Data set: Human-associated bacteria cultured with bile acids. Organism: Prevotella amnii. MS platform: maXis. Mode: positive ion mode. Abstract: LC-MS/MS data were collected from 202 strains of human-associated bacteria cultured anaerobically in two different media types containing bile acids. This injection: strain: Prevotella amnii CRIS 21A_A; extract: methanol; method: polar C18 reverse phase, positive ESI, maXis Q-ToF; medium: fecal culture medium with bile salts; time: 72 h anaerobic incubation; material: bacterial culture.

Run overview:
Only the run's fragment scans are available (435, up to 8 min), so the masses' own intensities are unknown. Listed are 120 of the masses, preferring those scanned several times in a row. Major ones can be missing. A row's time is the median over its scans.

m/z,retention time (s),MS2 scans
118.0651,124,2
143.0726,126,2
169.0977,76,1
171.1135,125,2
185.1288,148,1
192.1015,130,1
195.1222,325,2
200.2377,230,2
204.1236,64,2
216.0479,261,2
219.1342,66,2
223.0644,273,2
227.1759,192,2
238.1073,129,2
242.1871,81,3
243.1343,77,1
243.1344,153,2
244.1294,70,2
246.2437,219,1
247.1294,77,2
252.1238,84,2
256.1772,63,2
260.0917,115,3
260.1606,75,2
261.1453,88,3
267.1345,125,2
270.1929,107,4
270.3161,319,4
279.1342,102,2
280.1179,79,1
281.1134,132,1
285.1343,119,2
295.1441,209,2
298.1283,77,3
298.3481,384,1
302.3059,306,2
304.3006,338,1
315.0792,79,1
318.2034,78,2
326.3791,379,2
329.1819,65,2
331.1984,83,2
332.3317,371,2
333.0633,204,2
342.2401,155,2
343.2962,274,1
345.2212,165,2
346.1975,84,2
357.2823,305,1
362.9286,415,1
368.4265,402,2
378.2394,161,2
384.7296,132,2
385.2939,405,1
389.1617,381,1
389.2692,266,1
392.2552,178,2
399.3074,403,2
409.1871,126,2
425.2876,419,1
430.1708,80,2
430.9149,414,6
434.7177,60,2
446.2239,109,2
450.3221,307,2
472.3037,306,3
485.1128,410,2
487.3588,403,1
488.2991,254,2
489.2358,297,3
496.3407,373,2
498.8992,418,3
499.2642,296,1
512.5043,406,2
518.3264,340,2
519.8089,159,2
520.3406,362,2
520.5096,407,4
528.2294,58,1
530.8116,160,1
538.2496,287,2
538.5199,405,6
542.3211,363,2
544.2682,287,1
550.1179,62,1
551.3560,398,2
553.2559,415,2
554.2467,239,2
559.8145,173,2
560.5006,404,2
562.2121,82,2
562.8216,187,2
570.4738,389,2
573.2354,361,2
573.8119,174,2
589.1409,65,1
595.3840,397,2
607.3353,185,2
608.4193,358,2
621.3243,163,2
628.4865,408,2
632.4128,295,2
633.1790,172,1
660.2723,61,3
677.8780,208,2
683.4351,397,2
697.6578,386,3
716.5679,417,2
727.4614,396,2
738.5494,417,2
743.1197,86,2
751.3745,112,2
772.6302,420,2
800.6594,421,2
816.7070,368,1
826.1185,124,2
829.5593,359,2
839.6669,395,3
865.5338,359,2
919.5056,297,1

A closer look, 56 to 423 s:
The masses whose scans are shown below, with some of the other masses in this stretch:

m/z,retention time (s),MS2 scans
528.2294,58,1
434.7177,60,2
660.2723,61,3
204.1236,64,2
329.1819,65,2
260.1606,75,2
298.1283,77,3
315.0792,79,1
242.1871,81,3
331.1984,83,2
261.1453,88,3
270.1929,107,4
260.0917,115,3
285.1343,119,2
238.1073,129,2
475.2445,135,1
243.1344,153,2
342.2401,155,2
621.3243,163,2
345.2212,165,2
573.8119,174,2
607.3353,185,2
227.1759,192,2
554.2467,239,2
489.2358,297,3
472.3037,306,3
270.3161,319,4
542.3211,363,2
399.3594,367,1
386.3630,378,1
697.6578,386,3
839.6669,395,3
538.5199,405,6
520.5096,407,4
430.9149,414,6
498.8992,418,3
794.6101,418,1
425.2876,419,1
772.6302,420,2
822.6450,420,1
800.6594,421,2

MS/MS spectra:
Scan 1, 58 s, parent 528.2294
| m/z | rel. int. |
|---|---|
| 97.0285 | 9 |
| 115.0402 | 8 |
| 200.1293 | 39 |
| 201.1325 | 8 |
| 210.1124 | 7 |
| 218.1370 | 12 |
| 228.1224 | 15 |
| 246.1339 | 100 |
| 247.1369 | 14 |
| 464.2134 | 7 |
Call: Composition C21H38NO14+; not identified further. Estimated probability 0.97.
Peak formulas, by exact mass:
97.0285 = C5H5O2+
200.1293 = C10H18NO3+
210.1124 = C11H16NO3+
228.1224 = C11H18NO4+
246.1339 = C11H20NO5+
464.2134 = C20H34NO11+ loss of CH2O2 + H2O

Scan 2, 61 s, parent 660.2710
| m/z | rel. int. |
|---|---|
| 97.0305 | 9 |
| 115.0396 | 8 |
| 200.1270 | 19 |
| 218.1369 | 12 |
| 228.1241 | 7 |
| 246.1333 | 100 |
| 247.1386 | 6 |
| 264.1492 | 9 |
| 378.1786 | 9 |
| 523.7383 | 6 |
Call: C29H36F2N9O7+ fits the precursor's mass; [M+H]+ of C29H35F2N9O7. Structure not assigned.
Peak formulas, by exact mass:
97.0305 = C2H6FO3+
115.0396 = C5H7O3+

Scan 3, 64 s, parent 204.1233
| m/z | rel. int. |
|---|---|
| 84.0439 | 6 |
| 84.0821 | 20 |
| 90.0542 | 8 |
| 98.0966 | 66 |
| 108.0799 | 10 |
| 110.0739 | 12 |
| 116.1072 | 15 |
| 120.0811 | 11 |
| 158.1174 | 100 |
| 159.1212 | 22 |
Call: Composition C9H18NO4+; not identified further. Estimated probability 1.00. Likely class: Carboxylic acids and derivatives.
Peak formulas, by exact mass:
84.0439 = C4H6NO+
90.0542 = C3H8NO2+
98.0966 = C6H12N+
116.1072 = C6H14NO+ loss of C3H4O3
120.0811 = C8H10N+
158.1174 = C8H16NO2+ loss of CH2O2

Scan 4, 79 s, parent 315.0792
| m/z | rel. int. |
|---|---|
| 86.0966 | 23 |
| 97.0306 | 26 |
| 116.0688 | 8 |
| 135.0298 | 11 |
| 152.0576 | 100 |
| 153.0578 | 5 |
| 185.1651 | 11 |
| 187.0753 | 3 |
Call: Tentatively EDDS, O=C(O)CC(NCCNC(CC(=O)O)C(=O)O)C(=O)O or a related isomer (C10H16N2O8, [M+Na]+). This spectrum alone may not be enough to confirm it. Estimated probability 0.52.
Peak formulas, by exact mass:
86.0966 = C5H12N+
135.0298 = C4H7O5+
152.0576 = C7H8N2O2+•
Structure candidates for C10H16N2O8 [M+Na]+, most likely first:
EDDS, O=C(O)CC(NCCNC(CC(=O)O)C(=O)O)C(=O)O: 0.50
C=C(OO)C(NCCNC(CC(=O)O)C(=O)O)C(=O)O: 0.03
not listed: 0.47

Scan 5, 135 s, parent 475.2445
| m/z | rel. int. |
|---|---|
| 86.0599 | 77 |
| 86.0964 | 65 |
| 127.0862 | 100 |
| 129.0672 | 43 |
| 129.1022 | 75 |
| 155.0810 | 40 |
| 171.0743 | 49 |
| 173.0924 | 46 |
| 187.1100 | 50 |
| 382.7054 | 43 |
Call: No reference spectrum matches. Formula: undetermined. Low-mass fragments fit 173.0924 C7H13N2O3+, 86.0964 C5H12N+, 86.0599 C4H8NO+. Commonly read as 86.0964 (leucine or isoleucine immonium), though other structures fit.

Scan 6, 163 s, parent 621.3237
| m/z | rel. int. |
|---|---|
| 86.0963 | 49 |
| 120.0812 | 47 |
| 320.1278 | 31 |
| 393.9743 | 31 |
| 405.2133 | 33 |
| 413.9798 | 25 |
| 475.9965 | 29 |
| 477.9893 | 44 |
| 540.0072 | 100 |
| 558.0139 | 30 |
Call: Tentative composition C29H45N6O9+. A better scan would help confirm this. Much of the strong signal is not assigned to this ion.

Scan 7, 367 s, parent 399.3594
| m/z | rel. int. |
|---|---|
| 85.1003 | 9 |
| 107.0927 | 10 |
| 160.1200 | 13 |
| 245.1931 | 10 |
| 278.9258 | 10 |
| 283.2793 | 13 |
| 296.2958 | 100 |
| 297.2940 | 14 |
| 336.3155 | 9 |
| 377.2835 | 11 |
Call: Tentative composition C23H47N2O3+. Estimated probability 0.57.
Peak formulas, by exact mass:
296.2958 = C19H38NO+
Structure candidates for C23H46N2O3 [M+H]+, most likely first:
pendecamaine, CCCCCCCCCCCCCCCC(=O)NCCC[N+](C)(C)CC(=O)[O-]: 0.38
not listed: 0.62

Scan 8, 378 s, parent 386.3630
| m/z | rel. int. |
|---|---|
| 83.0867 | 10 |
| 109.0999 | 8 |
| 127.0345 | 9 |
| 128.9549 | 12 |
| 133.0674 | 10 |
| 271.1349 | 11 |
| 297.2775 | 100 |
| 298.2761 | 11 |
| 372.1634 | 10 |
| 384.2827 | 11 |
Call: Tentative composition C23H48NO3+. Estimated probability 0.62.
Peak formulas, by exact mass:
297.2775 = C19H37O2+ loss of C4H11NO
298.2761 = C18H36NO2+ loss of C5H12O

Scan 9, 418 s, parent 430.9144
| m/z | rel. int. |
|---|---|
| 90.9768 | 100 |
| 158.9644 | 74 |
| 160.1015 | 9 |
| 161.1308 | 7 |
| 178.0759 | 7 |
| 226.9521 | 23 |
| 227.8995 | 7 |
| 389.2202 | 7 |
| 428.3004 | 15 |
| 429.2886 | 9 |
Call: Likely salt cluster ion. Estimated probability 0.84.

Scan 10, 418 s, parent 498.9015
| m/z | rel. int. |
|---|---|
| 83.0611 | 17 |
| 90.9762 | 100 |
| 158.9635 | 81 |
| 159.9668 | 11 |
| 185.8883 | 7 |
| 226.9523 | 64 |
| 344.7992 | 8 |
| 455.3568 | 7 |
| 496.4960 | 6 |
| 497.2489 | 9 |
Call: Likely salt cluster ion. Estimated probability 0.80.

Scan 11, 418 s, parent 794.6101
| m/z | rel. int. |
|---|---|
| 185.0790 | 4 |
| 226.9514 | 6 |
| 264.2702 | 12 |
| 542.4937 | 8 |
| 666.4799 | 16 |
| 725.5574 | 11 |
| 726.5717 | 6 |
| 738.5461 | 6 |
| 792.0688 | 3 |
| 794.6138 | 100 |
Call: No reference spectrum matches. Formula: undetermined. Precursor loses C4H8 to 738.5461.

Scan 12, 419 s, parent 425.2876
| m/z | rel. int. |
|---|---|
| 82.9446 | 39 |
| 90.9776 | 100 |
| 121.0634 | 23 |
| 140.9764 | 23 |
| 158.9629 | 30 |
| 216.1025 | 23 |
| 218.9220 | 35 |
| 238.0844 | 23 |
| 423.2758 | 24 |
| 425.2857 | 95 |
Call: Tentative composition C22H42NaO6+. A better scan would help confirm this. Much of the strong signal is not assigned to this ion.

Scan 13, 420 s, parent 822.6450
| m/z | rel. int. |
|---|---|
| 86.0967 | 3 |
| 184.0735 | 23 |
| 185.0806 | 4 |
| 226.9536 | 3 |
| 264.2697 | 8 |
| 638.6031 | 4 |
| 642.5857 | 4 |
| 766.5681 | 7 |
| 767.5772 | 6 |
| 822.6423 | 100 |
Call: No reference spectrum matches. Formula: undetermined. Precursor loses C6H12O6 to 642.5857. Low-mass fragments fit 86.0967 C5H12N+.

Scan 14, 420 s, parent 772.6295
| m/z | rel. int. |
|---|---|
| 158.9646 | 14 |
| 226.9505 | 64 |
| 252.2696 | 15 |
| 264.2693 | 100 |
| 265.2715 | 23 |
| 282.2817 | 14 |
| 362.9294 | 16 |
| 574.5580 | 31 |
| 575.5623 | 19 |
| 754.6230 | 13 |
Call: Probably HexCer 38:1;O3, C44H85NO9, as [M+H]+. A better scan would help confirm this. Estimated probability 0.77.
Peak formulas, by exact mass:
252.2696 = C17H34N+
264.2693 = C18H34N+
574.5580 = C38H72NO2+
754.6230 = C44H84NO8+ loss of H2O

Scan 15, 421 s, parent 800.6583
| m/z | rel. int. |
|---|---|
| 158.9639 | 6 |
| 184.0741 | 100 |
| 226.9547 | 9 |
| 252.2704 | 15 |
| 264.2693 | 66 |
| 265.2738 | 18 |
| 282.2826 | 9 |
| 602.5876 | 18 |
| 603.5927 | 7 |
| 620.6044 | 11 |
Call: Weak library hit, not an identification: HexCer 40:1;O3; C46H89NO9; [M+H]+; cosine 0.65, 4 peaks. Formula: undetermined.

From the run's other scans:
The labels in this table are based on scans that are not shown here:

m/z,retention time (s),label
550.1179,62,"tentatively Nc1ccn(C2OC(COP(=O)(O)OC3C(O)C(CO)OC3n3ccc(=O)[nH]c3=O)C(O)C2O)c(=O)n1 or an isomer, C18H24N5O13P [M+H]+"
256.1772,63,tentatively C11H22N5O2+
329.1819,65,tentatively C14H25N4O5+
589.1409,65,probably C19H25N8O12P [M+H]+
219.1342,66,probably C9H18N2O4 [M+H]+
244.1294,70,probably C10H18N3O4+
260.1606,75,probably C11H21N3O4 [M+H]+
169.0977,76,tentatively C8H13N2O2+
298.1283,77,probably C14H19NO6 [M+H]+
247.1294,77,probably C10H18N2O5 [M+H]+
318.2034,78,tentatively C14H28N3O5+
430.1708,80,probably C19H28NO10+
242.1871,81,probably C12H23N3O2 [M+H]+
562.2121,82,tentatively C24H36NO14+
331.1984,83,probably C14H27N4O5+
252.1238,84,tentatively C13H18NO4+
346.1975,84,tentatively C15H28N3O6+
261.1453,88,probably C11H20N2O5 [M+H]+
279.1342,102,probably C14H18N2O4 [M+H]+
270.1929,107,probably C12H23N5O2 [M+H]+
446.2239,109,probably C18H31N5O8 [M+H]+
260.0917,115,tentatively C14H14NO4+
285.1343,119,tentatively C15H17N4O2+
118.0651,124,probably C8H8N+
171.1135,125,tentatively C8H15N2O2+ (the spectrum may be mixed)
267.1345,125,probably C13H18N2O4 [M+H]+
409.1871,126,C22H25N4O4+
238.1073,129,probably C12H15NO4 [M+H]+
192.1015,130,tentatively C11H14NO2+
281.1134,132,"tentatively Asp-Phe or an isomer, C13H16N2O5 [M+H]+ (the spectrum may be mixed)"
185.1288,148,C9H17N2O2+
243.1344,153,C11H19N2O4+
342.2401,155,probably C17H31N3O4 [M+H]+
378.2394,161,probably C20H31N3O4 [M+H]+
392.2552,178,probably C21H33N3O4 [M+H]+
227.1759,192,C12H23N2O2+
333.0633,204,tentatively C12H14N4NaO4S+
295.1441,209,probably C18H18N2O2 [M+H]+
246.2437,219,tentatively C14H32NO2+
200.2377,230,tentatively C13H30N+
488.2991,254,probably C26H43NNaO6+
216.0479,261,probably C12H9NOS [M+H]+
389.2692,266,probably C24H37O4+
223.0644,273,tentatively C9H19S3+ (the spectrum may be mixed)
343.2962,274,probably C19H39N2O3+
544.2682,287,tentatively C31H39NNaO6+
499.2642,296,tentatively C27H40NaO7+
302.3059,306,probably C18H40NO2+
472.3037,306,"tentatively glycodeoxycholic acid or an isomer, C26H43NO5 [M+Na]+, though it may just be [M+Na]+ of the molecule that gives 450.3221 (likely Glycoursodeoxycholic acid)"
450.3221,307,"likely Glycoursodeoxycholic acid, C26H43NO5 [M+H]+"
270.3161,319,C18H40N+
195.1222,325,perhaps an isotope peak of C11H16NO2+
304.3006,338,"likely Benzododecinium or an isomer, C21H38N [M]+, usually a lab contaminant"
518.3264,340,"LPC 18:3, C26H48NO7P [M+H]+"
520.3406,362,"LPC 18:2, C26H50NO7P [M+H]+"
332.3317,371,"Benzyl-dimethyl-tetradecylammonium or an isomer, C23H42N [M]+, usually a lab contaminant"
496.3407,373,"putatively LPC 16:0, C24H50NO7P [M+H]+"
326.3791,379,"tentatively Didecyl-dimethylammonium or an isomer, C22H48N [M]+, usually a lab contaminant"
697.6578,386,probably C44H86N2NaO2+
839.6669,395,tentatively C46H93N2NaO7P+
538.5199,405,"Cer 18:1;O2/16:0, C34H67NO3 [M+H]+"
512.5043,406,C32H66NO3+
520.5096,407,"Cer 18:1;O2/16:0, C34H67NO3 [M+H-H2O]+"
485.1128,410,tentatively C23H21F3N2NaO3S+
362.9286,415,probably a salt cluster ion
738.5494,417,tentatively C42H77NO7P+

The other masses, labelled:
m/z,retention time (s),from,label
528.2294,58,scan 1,C21H38NO14+
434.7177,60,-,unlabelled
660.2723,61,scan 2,probably C29H35F2N9O7 [M+H]+
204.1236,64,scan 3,C9H18NO4+
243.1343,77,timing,probably [M+H-NH3]+ of the molecule that gives 260.1606 (C11H21N3O4)
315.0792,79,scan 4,"tentatively EDDS or an isomer, C10H16N2O8 [M+Na]+"
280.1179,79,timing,probably [M+H-H2O]+ of the molecule that gives 298.1283 (C14H19NO6)
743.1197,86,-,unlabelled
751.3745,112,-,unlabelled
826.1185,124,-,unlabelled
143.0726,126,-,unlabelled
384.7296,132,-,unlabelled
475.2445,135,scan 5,unlabelled
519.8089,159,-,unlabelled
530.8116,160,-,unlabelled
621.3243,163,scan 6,tentatively C29H45N6O9+ (the spectrum may be mixed)
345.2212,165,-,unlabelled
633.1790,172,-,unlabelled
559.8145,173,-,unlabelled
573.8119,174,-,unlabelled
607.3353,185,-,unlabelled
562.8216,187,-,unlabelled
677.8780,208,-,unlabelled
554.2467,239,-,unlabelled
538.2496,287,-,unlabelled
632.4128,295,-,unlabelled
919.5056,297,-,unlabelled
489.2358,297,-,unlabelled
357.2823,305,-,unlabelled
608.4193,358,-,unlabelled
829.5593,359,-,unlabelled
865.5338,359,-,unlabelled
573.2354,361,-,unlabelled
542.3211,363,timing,probably [M+Na]+ of the molecule that gives 520.3406 (LPC 18:2)
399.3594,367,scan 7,tentatively C23H47N2O3+
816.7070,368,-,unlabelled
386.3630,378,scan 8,tentatively C23H48NO3+
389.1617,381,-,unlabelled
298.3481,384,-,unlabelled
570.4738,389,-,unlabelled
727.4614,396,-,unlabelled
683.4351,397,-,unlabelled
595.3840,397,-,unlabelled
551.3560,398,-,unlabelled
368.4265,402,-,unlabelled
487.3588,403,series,"probably a PEG-type polymer or detergent, in a series 44.026 Da apart in neutral mass"
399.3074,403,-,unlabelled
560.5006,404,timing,probably [M+Na]+ of the molecule that gives 538.5199 (Cer 18:1;O2/16:0)
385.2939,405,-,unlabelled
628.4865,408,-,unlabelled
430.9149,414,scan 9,probably a salt cluster ion
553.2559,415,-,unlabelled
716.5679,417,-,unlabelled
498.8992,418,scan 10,probably a salt cluster ion
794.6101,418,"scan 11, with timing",probably [M+Na]+ of the molecule that gives 772.6302 (likely HexCer 38:1;O3)
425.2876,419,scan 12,tentatively C22H42NaO6+ (the spectrum may be mixed)
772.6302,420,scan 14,"likely HexCer 38:1;O3, C44H85NO9 [M+H]+"
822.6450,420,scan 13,unlabelled
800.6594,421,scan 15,unlabelled

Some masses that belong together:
- At 75 s, 2 masses probably come from one molecule, C11H21N3O4: 260.1606 [M+H]+ and 243.1343 [M+H-NH3]+.
- At 77 s, 2 masses probably come from one molecule, C14H19NO6: 298.1283 [M+H]+ and 280.1179 [M+H-H2O]+.
- At 362 s, 2 masses probably come from one molecule, LPC 18:2 (C26H50NO7P): 520.3406 [M+H]+ and 542.3211 [M+Na]+.
- At 405 s, 2 masses probably come from one molecule, Cer 18:1;O2/16:0 (C34H67NO3): 538.5199 [M+H]+ and 560.5006 [M+Na]+.
- At 420 s, 2 masses probably come from one molecule, likely HexCer 38:1;O3 (C44H85NO9): 772.6302 [M+H]+ and 794.6101 [M+Na]+.